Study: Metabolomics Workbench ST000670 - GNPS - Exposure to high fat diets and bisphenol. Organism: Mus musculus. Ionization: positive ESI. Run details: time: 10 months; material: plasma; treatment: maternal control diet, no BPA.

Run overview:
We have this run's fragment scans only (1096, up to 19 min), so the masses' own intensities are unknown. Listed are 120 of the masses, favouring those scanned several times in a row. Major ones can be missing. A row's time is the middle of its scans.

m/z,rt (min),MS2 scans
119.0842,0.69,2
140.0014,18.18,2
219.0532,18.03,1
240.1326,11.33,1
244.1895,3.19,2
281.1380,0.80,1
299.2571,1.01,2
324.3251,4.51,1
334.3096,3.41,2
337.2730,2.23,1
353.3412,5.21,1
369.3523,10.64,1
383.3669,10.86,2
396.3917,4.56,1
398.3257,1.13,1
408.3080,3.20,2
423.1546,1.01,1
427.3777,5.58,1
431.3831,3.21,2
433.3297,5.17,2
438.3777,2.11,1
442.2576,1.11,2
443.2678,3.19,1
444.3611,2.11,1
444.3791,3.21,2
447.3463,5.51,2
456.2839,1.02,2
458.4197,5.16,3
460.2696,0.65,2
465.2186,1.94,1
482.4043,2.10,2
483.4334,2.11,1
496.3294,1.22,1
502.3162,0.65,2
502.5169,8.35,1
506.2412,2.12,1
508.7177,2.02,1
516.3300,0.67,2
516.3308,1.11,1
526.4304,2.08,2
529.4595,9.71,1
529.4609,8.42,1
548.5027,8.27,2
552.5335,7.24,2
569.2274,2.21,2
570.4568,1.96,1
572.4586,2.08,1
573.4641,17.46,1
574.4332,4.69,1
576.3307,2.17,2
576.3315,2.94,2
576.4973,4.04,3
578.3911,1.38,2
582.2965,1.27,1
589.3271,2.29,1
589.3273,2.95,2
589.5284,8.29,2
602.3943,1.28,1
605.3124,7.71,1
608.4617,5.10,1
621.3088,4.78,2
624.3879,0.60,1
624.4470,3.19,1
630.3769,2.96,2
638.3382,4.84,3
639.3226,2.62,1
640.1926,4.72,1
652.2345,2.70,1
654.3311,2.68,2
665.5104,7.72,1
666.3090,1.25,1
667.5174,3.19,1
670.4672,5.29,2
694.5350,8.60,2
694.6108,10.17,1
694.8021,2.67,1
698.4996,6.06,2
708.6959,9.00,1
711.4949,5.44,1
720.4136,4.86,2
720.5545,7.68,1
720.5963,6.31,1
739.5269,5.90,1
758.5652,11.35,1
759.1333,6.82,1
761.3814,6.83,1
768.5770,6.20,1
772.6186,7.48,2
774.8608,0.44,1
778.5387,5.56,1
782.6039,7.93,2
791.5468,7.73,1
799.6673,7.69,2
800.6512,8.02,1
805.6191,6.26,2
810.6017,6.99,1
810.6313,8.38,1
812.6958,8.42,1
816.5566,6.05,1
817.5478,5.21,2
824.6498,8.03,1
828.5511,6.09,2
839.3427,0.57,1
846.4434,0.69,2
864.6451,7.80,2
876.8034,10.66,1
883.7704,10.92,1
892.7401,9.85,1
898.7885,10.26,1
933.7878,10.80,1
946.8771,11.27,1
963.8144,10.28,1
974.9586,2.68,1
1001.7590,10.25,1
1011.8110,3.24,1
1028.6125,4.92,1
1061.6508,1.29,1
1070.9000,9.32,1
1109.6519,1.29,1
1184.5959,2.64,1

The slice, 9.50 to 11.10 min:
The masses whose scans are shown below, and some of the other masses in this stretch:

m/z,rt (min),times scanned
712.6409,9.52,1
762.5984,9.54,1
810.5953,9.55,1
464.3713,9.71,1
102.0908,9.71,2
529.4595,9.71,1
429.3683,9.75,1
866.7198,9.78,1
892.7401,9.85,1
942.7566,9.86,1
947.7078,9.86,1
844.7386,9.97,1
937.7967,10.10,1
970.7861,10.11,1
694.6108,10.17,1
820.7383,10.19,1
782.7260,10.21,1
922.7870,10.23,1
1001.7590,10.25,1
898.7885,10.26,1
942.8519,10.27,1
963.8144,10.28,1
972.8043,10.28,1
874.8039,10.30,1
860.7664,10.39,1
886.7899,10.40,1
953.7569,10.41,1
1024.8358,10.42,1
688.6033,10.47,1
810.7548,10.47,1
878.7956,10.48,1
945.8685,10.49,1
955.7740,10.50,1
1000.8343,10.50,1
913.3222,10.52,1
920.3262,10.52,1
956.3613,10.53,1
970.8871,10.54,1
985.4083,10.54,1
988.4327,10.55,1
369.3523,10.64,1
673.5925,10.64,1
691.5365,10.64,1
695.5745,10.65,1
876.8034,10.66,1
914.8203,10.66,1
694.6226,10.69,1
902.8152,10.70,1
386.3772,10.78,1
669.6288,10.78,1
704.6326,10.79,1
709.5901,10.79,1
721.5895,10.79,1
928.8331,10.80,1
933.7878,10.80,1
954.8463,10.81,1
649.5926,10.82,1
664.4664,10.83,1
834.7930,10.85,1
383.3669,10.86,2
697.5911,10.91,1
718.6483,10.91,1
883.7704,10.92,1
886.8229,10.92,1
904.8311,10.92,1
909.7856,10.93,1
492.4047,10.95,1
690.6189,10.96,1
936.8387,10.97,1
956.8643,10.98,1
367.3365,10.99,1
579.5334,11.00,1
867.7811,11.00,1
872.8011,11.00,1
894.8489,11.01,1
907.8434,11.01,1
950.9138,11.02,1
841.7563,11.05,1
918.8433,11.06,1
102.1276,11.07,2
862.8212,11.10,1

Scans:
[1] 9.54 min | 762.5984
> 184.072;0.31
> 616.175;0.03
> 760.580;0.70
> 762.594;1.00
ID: Ion formula probably C42H85NO8P+.

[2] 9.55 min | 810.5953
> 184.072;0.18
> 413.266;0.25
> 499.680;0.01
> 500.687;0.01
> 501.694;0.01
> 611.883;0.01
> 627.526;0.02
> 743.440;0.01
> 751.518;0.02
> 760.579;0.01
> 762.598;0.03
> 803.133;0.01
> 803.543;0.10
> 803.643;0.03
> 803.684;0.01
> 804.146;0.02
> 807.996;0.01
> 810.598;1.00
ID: Likely formula C46H84NO8P ([M+H]+, ion C46H85NO8P+). Estimated probability 0.78. Class: Glycerophospholipids. A better scan would help confirm this.
Peak formulas, by exact mass: 810.598: C46H85NO8P+ precursor; 760.579: C42H83NO8P+ (loss of C4H2); 184.072: C5H15NO4P+

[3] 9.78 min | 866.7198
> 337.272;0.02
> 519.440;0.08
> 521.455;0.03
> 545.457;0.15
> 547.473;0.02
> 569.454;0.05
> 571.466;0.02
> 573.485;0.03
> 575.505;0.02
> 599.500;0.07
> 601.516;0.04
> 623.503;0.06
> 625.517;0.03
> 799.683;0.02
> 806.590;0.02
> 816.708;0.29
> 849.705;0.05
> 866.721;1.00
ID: The ion is C55H96NO6+. Estimated probability 0.98. Class: Glycerolipids.
Peak formulas, by exact mass: 866.721: C55H96NO6+ precursor; 816.708: C51H94NO6+ (loss of C4H2); 799.683: C51H91O6+ (loss of C4H5N); 625.517: C41H69O4+; 623.503: C41H67O4+; 601.516: C39H69O4+; 599.500: C39H67O4+; 575.505: C37H67O4+; 573.485: C37H65O4+; 569.454: C37H61O4+; 547.473: C35H63O4+; 545.457: C35H61O4+; 521.455: C33H61O4+; 519.440: C33H59O4+; 337.272: C21H37O3+

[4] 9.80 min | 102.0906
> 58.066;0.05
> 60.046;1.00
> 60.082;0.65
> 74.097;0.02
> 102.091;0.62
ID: Ion formula probably C5H12NO+.

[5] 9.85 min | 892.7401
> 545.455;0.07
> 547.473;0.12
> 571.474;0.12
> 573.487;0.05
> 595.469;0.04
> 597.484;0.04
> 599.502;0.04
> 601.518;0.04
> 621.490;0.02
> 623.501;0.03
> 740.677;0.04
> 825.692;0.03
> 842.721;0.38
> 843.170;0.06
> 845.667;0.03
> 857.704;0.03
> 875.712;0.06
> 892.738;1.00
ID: The ion is C57H98NO6+. Estimated probability 0.96. Class: Glycerolipids.
Peak formulas, by exact mass: 892.738: C57H98NO6+ precursor; 875.712: C57H95O6+ (loss of NH3); 857.704: C57H93O5+ (loss of H2O + NH3); 842.721: C53H96NO6+ (loss of C4H2); 825.692: C53H93O6+ (loss of C4H5N); 740.677: C45H90NO6+; 623.501: C41H67O4+; 621.490: C41H65O4+; 601.518: C39H69O4+; 599.502: C39H67O4+; 597.484: C39H65O4+; 595.469: C39H63O4+; 573.487: C37H65O4+; 571.474: C37H63O4+; 547.473: C35H63O4+; 545.455: C35H61O4+

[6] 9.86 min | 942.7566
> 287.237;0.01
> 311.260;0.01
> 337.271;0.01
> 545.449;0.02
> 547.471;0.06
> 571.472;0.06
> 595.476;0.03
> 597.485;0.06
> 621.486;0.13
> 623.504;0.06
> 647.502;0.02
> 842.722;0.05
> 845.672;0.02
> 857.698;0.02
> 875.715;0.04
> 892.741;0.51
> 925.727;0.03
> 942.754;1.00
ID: The ion is C61H100NO6+. Estimated probability 0.96. Class: Glycerolipids.
Peak formulas, by exact mass: 942.754: C61H100NO6+ precursor; 925.727: C61H97O6+ (loss of NH3); 892.741: C57H98NO6+ (loss of C4H2); 875.715: C57H95O6+ (loss of C4H5N); 647.502: C43H67O4+; 623.504: C41H67O4+; 621.486: C41H65O4+; 597.485: C39H65O4+; 571.472: C37H63O4+; 547.471: C35H63O4+

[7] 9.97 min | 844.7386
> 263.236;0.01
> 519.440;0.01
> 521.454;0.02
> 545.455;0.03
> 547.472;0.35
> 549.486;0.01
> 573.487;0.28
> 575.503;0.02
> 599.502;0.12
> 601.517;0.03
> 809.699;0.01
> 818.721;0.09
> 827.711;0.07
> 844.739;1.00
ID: The ion is C53H98NO6+. Estimated probability 1.00. Class: Glycerolipids.
Peak formulas, by exact mass: 844.739: C53H98NO6+ precursor; 827.711: C53H95O6+ (loss of NH3); 818.721: C51H96NO6+ (loss of C2H2); 601.517: C39H69O4+; 599.502: C39H67O4+; 575.503: C37H67O4+; 573.487: C37H65O4+; 547.472: C35H63O4+; 545.455: C35H61O4+; 521.454: C33H61O4+

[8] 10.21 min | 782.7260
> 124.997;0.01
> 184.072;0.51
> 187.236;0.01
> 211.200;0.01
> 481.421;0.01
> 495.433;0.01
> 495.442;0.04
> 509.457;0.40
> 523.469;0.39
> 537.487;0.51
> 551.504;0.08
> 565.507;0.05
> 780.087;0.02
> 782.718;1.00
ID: [M+NH4]+ of TG 45:0, C48H92O6 (rule-based lipid annotation). Sum composition; the individual chains are not resolved.
Peak formulas, by exact mass: 782.718: C48H96NO6+ precursor; 551.504: C35H67O4+; 537.487: C34H65O4+; 523.469: C33H63O4+; 509.457: C32H61O4+; 495.442: C31H59O4+

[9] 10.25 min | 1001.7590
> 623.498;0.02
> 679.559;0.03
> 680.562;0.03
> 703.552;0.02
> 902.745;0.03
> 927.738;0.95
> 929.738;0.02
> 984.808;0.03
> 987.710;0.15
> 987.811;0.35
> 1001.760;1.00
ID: Ion formula probably C65H102NaO6+. This ion alone may not settle the call.

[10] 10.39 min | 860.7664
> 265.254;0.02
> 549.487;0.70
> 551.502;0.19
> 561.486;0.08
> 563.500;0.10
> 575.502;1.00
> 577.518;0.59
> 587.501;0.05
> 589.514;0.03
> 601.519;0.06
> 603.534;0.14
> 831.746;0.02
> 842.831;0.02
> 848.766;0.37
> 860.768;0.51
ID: The ion is C54H102NO6+. Estimated probability 0.99. Class: Glycerolipids.
Peak formulas, by exact mass: 860.768: C54H102NO6+ precursor; 603.534: C39H71O4+; 601.519: C39H69O4+; 587.501: C38H67O4+; 577.518: C37H69O4+; 575.502: C37H67O4+; 563.500: C36H67O4+; 561.486: C36H65O4+; 551.502: C35H67O4+; 549.487: C35H65O4+

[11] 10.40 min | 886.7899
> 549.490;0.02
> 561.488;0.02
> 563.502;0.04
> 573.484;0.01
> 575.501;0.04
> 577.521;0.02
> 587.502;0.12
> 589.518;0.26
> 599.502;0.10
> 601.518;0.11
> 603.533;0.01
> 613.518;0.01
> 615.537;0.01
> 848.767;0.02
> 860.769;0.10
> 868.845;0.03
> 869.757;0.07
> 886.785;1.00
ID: The ion is C56H104NO6+. Estimated probability 1.00. Class: Glycerolipids.
Peak formulas, by exact mass: 886.785: C56H104NO6+ precursor; 869.757: C56H101O6+ (loss of NH3); 860.769: C54H102NO6+ (loss of C2H2); 848.767: C53H102NO6+ (loss of C3H2); 613.518: C40H69O4+; 603.533: C39H71O4+; 601.518: C39H69O4+; 599.502: C39H67O4+; 589.518: C38H69O4+; 587.502: C38H67O4+; 577.521: C37H69O4+; 575.501: C37H67O4+; 563.502: C36H67O4+; 561.488: C36H65O4+; 549.490: C35H65O4+

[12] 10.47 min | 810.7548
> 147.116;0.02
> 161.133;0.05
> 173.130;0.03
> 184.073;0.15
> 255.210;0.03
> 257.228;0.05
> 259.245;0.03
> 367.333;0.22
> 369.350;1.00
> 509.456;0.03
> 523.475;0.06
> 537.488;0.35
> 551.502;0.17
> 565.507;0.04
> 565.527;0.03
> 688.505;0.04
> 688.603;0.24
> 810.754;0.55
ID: triacylglycerol; TG 47:0; C50H96O6; [M+NH4]+.
Peak formulas, by exact mass: 810.754: C50H100NO6+ precursor; 551.502: C35H67O4+; 537.488: C34H65O4+; 523.475: C33H63O4+; 369.350: C27H45+; 367.333: C27H43+; 257.228: C19H29+; 161.133: C12H17+

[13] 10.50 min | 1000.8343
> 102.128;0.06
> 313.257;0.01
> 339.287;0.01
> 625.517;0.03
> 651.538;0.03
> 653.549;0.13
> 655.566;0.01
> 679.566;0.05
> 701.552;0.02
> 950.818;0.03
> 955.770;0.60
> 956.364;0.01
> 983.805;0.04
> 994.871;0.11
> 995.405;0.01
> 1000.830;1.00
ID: [M+NH4]+ of TG 62:10, C65H106O6 (rule-based lipid annotation). Only the total of carbons and double bonds is known.
Peak formulas, by exact mass: 1000.830: C65H110NO6+ precursor; 983.805: C65H107O6+ (loss of NH3); 955.770: C63H103O6+ (loss of C2H7N); 950.818: C61H108NO6+ (loss of C4H2); 679.566: C45H75O4+; 653.549: C43H73O4+; 651.538: C43H71O4+; 625.517: C41H69O4+; 102.128: C6H16N+

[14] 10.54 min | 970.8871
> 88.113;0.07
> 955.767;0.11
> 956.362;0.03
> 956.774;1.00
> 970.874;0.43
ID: Ion formula probably C62H116NO6+. A better scan would help confirm this. Some main peaks are unassigned, so the spectrum may be mixed.

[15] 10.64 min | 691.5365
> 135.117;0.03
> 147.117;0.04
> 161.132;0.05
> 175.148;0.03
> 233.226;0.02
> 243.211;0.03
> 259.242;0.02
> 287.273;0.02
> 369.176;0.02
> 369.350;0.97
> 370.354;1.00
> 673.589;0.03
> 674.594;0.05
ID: Candidate ion formulas, none certain: C37H76N2O7P+, score 0.08. By mass alone: 161.132 C12H17+.

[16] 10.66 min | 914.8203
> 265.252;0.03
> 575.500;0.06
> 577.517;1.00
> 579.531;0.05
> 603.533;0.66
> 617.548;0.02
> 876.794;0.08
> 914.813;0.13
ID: Likely formula C58H104O6 ([M+NH4]+, ion C58H108NO6+). Estimated probability 0.91. Class: Glycerolipids.
Peak formulas, by exact mass: 914.813: C58H108NO6+ precursor; 876.794: C55H106NO6+ (loss of C3H2); 603.533: C39H71O4+; 579.531: C37H71O4+; 577.517: C37H69O4+; 575.500: C37H67O4+

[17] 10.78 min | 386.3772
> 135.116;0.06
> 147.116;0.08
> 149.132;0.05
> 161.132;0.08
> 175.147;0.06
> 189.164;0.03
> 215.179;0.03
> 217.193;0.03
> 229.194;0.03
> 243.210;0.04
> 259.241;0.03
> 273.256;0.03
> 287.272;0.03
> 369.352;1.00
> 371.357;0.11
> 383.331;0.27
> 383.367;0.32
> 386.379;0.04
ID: The ion is C27H48N+. Estimated probability 1.00. Class: Steroids and steroid derivatives.
Peak formulas, by exact mass: 386.379: C27H48N+ precursor; 369.352: C27H45+ (loss of NH3); 243.210: C18H27+; 175.147: C13H19+; 161.132: C12H17+; 149.132: C11H17+; 147.116: C11H15+; 135.116: C10H15+

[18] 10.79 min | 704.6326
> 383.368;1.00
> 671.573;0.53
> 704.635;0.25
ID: Tentatively CCCCCC=CCC=CCC=CCCCCCCC(=O)OC1CCC2(C)C(=CCC3C2CCC2(C)C(C(C)C=CC(C)C(C)C)CCC32)C1 or a related isomer (C48H78O2, [M+NH4]+). Estimated probability 0.53.
Peak formulas, by exact mass: 704.635: C48H82NO2+ precursor; 383.368: C28H47+

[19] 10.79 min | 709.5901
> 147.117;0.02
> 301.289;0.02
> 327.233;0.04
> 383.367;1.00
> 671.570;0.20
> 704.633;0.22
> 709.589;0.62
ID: Comes out with scan 18, and together they fit one molecule, C48H78O2, as [M+NH4]+ there and [M+Na]+ here. So this ion is probably C48H78NaO2+.

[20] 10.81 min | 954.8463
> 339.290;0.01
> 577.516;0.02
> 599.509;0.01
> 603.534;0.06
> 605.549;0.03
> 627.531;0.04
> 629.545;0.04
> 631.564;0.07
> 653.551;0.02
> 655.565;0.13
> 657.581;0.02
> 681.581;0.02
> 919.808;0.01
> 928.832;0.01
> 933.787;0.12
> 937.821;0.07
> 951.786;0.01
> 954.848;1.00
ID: [M+NH4]+ of TG 58:5, C61H108O6 (rule-based lipid annotation). Sum composition; the individual chains are not resolved.
Peak formulas, by exact mass: 954.848: C61H112NO6+ precursor; 937.821: C61H109O6+ (loss of NH3); 928.832: C59H110NO6+ (loss of C2H2); 919.808: C61H107O5+ (loss of H2O + NH3); 681.581: C45H77O4+; 657.581: C43H77O4+; 655.565: C43H75O4+; 653.551: C43H73O4+; 631.564: C41H75O4+; 629.545: C41H73O4+; 627.531: C41H71O4+; 605.549: C39H73O4+; 603.534: C39H71O4+; 577.516: C37H69O4+; 339.290: C21H39O3+

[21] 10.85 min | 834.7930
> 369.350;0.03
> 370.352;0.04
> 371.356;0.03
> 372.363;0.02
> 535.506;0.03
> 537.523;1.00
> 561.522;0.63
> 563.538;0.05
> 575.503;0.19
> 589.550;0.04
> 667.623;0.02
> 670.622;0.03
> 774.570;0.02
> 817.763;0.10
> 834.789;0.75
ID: Likely formula C53H100O5 ([M+NH4]+, ion C53H104NO5+). Estimated probability 0.99. Class: Glycerolipids.
Peak formulas, by exact mass: 834.789: C53H104NO5+ precursor; 817.763: C53H101O5+ (loss of NH3); 563.538: C37H71O3+; 561.522: C37H69O3+; 537.523: C35H69O3+

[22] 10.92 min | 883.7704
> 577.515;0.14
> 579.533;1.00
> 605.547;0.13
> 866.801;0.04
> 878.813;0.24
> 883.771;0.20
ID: Ion formula probably C55H104NaO6+.

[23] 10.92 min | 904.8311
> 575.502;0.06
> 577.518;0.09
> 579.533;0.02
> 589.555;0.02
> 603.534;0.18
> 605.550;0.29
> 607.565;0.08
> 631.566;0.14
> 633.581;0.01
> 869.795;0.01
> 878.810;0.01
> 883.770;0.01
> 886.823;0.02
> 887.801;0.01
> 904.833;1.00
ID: triacylglycerol; TG 54:2; C57H106O6; [M+NH4]+.
Peak formulas, by exact mass: 904.833: C57H110NO6+ precursor; 887.801: C57H107O6+ (loss of NH3); 886.823: C57H108NO5+ (loss of H2O); 631.566: C41H75O4+; 607.565: C39H75O4+; 605.550: C39H73O4+; 603.534: C39H71O4+; 589.555: C39H73O3+; 579.533: C37H71O4+; 577.518: C37H69O4+; 575.502: C37H67O4+

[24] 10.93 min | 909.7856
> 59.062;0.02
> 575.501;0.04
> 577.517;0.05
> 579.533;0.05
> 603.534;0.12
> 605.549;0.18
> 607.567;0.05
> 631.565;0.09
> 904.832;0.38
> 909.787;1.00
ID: Elutes with scan 23, and the two masses fit one molecule, C57H106O6, as [M+NH4]+ there and [M+Na]+ here. The ion is then C57H106NaO6+.

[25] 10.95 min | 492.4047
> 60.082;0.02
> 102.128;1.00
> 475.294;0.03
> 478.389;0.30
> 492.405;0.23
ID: Ion formula probably C30H54NO4+. Estimated probability 0.50.
Peak formulas, by exact mass: 492.405: C30H54NO4+ precursor; 478.389: C29H52NO4+ (loss of CH2); 102.128: C6H16N+

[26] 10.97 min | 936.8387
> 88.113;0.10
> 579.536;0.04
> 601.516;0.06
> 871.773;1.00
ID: Ion formula probably C61H110NO5+. Estimated probability 0.51.
Peak formulas, by exact mass: 601.516: C39H69O4+

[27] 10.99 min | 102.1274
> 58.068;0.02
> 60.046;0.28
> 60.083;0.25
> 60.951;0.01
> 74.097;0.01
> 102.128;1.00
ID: Ion formula probably C6H16N+. Possibly formed in the source.

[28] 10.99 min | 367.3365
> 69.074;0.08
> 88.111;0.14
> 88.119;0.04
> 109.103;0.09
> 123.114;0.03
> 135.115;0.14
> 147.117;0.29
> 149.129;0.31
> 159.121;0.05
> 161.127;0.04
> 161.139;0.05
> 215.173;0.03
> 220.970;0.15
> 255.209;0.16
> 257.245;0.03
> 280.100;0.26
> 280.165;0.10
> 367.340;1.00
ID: By mass alone: 161.139 C6H17N4O+, 147.117 C11H15+, 88.111 C5H14N+.

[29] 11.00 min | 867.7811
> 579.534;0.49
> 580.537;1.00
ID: Ion formula probably C55H104NaO5+.

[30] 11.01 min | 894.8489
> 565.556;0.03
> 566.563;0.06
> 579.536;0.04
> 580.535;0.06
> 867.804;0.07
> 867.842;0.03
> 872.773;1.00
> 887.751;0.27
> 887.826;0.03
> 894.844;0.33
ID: Ion formula probably C56H112NO6+. Some main peaks are unassigned, so the spectrum may be mixed.

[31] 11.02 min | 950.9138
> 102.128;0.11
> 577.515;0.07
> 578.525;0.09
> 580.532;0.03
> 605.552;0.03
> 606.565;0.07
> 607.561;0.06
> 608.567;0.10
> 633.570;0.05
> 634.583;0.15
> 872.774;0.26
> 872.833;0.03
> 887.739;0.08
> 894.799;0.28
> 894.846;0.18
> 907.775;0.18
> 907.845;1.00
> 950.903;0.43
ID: Ion formula probably C60H120NO6+.

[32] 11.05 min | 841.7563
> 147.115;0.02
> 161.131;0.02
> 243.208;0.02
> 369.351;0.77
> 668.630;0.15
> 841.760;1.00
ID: Ion formula probably C53H102NaO5+.

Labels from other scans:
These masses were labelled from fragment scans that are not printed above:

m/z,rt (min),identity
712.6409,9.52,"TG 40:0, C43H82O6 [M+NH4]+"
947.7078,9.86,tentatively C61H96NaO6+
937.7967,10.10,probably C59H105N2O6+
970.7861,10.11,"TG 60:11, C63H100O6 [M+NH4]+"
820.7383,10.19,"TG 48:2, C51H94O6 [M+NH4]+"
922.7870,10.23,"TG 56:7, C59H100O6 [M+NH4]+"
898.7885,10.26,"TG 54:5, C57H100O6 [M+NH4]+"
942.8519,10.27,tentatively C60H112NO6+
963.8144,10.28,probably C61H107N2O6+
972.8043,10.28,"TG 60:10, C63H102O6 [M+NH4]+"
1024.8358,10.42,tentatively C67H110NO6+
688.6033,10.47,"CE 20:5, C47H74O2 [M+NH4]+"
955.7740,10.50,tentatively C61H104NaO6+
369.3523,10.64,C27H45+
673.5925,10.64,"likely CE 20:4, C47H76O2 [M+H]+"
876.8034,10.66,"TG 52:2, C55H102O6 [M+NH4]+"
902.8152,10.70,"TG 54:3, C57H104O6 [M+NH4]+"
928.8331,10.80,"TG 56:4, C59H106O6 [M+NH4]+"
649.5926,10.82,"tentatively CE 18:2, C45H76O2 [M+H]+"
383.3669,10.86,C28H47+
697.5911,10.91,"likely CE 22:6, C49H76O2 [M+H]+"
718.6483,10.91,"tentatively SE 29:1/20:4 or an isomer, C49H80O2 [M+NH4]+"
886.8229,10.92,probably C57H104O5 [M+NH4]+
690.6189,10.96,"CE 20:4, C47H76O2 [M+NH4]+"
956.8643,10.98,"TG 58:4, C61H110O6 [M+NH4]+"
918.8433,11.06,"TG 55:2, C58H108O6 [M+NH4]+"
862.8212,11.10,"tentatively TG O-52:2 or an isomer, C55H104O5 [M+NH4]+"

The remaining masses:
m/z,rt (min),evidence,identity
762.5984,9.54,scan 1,tentatively C42H85NO8P+
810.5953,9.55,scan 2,probably C46H84NO8P [M+H]+
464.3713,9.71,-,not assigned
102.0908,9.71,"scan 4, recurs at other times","tentatively C5H12NO+ (perhaps background, or a peak's tail)"
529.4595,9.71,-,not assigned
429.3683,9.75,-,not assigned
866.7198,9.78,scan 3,C55H96NO6+
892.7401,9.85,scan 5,C57H98NO6+
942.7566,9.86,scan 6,C61H100NO6+
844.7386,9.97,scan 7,C53H98NO6+
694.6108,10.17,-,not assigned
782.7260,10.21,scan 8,"TG 45:0, C48H92O6 [M+NH4]+"
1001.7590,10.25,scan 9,tentatively C65H102NaO6+
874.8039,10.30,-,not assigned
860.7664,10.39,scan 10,C54H102NO6+
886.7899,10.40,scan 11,C56H104NO6+
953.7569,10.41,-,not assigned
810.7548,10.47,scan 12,"TG 47:0, C50H96O6 [M+NH4]+"
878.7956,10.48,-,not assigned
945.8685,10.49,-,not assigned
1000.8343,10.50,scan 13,"TG 62:10, C65H106O6 [M+NH4]+"
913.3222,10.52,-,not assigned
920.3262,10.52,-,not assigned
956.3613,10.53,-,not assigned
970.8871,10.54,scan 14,tentatively C62H116NO6+ (the spectrum may be mixed)
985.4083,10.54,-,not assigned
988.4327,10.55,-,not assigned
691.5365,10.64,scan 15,not assigned
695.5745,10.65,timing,probably [M+Na]+ of the molecule that gives 673.5925 (likely CE 20:4)
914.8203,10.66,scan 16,probably C58H104O6 [M+NH4]+
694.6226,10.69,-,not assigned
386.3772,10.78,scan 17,C27H48N+
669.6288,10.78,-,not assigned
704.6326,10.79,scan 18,"tentatively CCCCCC=CCC=CCC=CCCCCCCC(=O)OC1CCC2(C)C(=CCC3C2CCC2(C)C(C(C)C=CC(C)C(C)C)CCC32)C1 or an isomer, C48H78O2 [M+NH4]+"
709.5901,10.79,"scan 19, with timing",probably [M+Na]+ of the molecule that gives 704.6326 (C48H78O2)
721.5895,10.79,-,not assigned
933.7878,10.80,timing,probably [M+Na]+ of the molecule that gives 928.8331 (TG 56:4)
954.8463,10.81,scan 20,"TG 58:5, C61H108O6 [M+NH4]+"
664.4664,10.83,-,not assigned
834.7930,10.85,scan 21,probably C53H100O5 [M+NH4]+
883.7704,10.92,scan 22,tentatively C55H104NaO6+
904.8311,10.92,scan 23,"TG 54:2, C57H106O6 [M+NH4]+"
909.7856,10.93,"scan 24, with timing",probably [M+Na]+ of the molecule that gives 904.8311 (TG 54:2)
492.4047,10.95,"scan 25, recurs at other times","tentatively C30H54NO4+ (perhaps background, or a peak's tail)"
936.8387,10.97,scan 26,tentatively C61H110NO5+
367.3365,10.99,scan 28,not assigned
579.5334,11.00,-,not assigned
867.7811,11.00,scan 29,tentatively C55H104NaO5+
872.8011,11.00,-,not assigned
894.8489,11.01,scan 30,tentatively C56H112NO6+ (the spectrum may be mixed)
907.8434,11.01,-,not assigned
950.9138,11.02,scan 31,tentatively C60H120NO6+
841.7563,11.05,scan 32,tentatively C53H102NaO5+
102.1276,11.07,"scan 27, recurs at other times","tentatively C6H16N+ (perhaps background, or a peak's tail)"

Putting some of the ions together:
- At 10.64 min, 2 masses probably come from one molecule, likely CE 20:4 (C47H76O2): 673.5925 [M+H]+ and 695.5745 [M+Na]+.
- At 10.79 min, 2 masses probably come from one molecule, tentatively CCCCCC=CCC=CCC=CCCCCCCC(=O)OC1CCC2(C)C(=CCC3C2CCC2(C)C(C(C)C=CC(C)C(C)C)CCC32)C1 or an isomer (C48H78O2): 704.6326 [M+NH4]+ and 709.5901 [M+Na]+.
- At 10.80 min, 2 masses probably come from one molecule, TG 56:4 (C59H106O6): 928.8331 [M+NH4]+ and 933.7878 [M+Na]+.
- At 10.92 min, 2 masses probably come from one molecule, TG 54:2 (C57H106O6): 904.8311 [M+NH4]+ and 909.7856 [M+Na]+.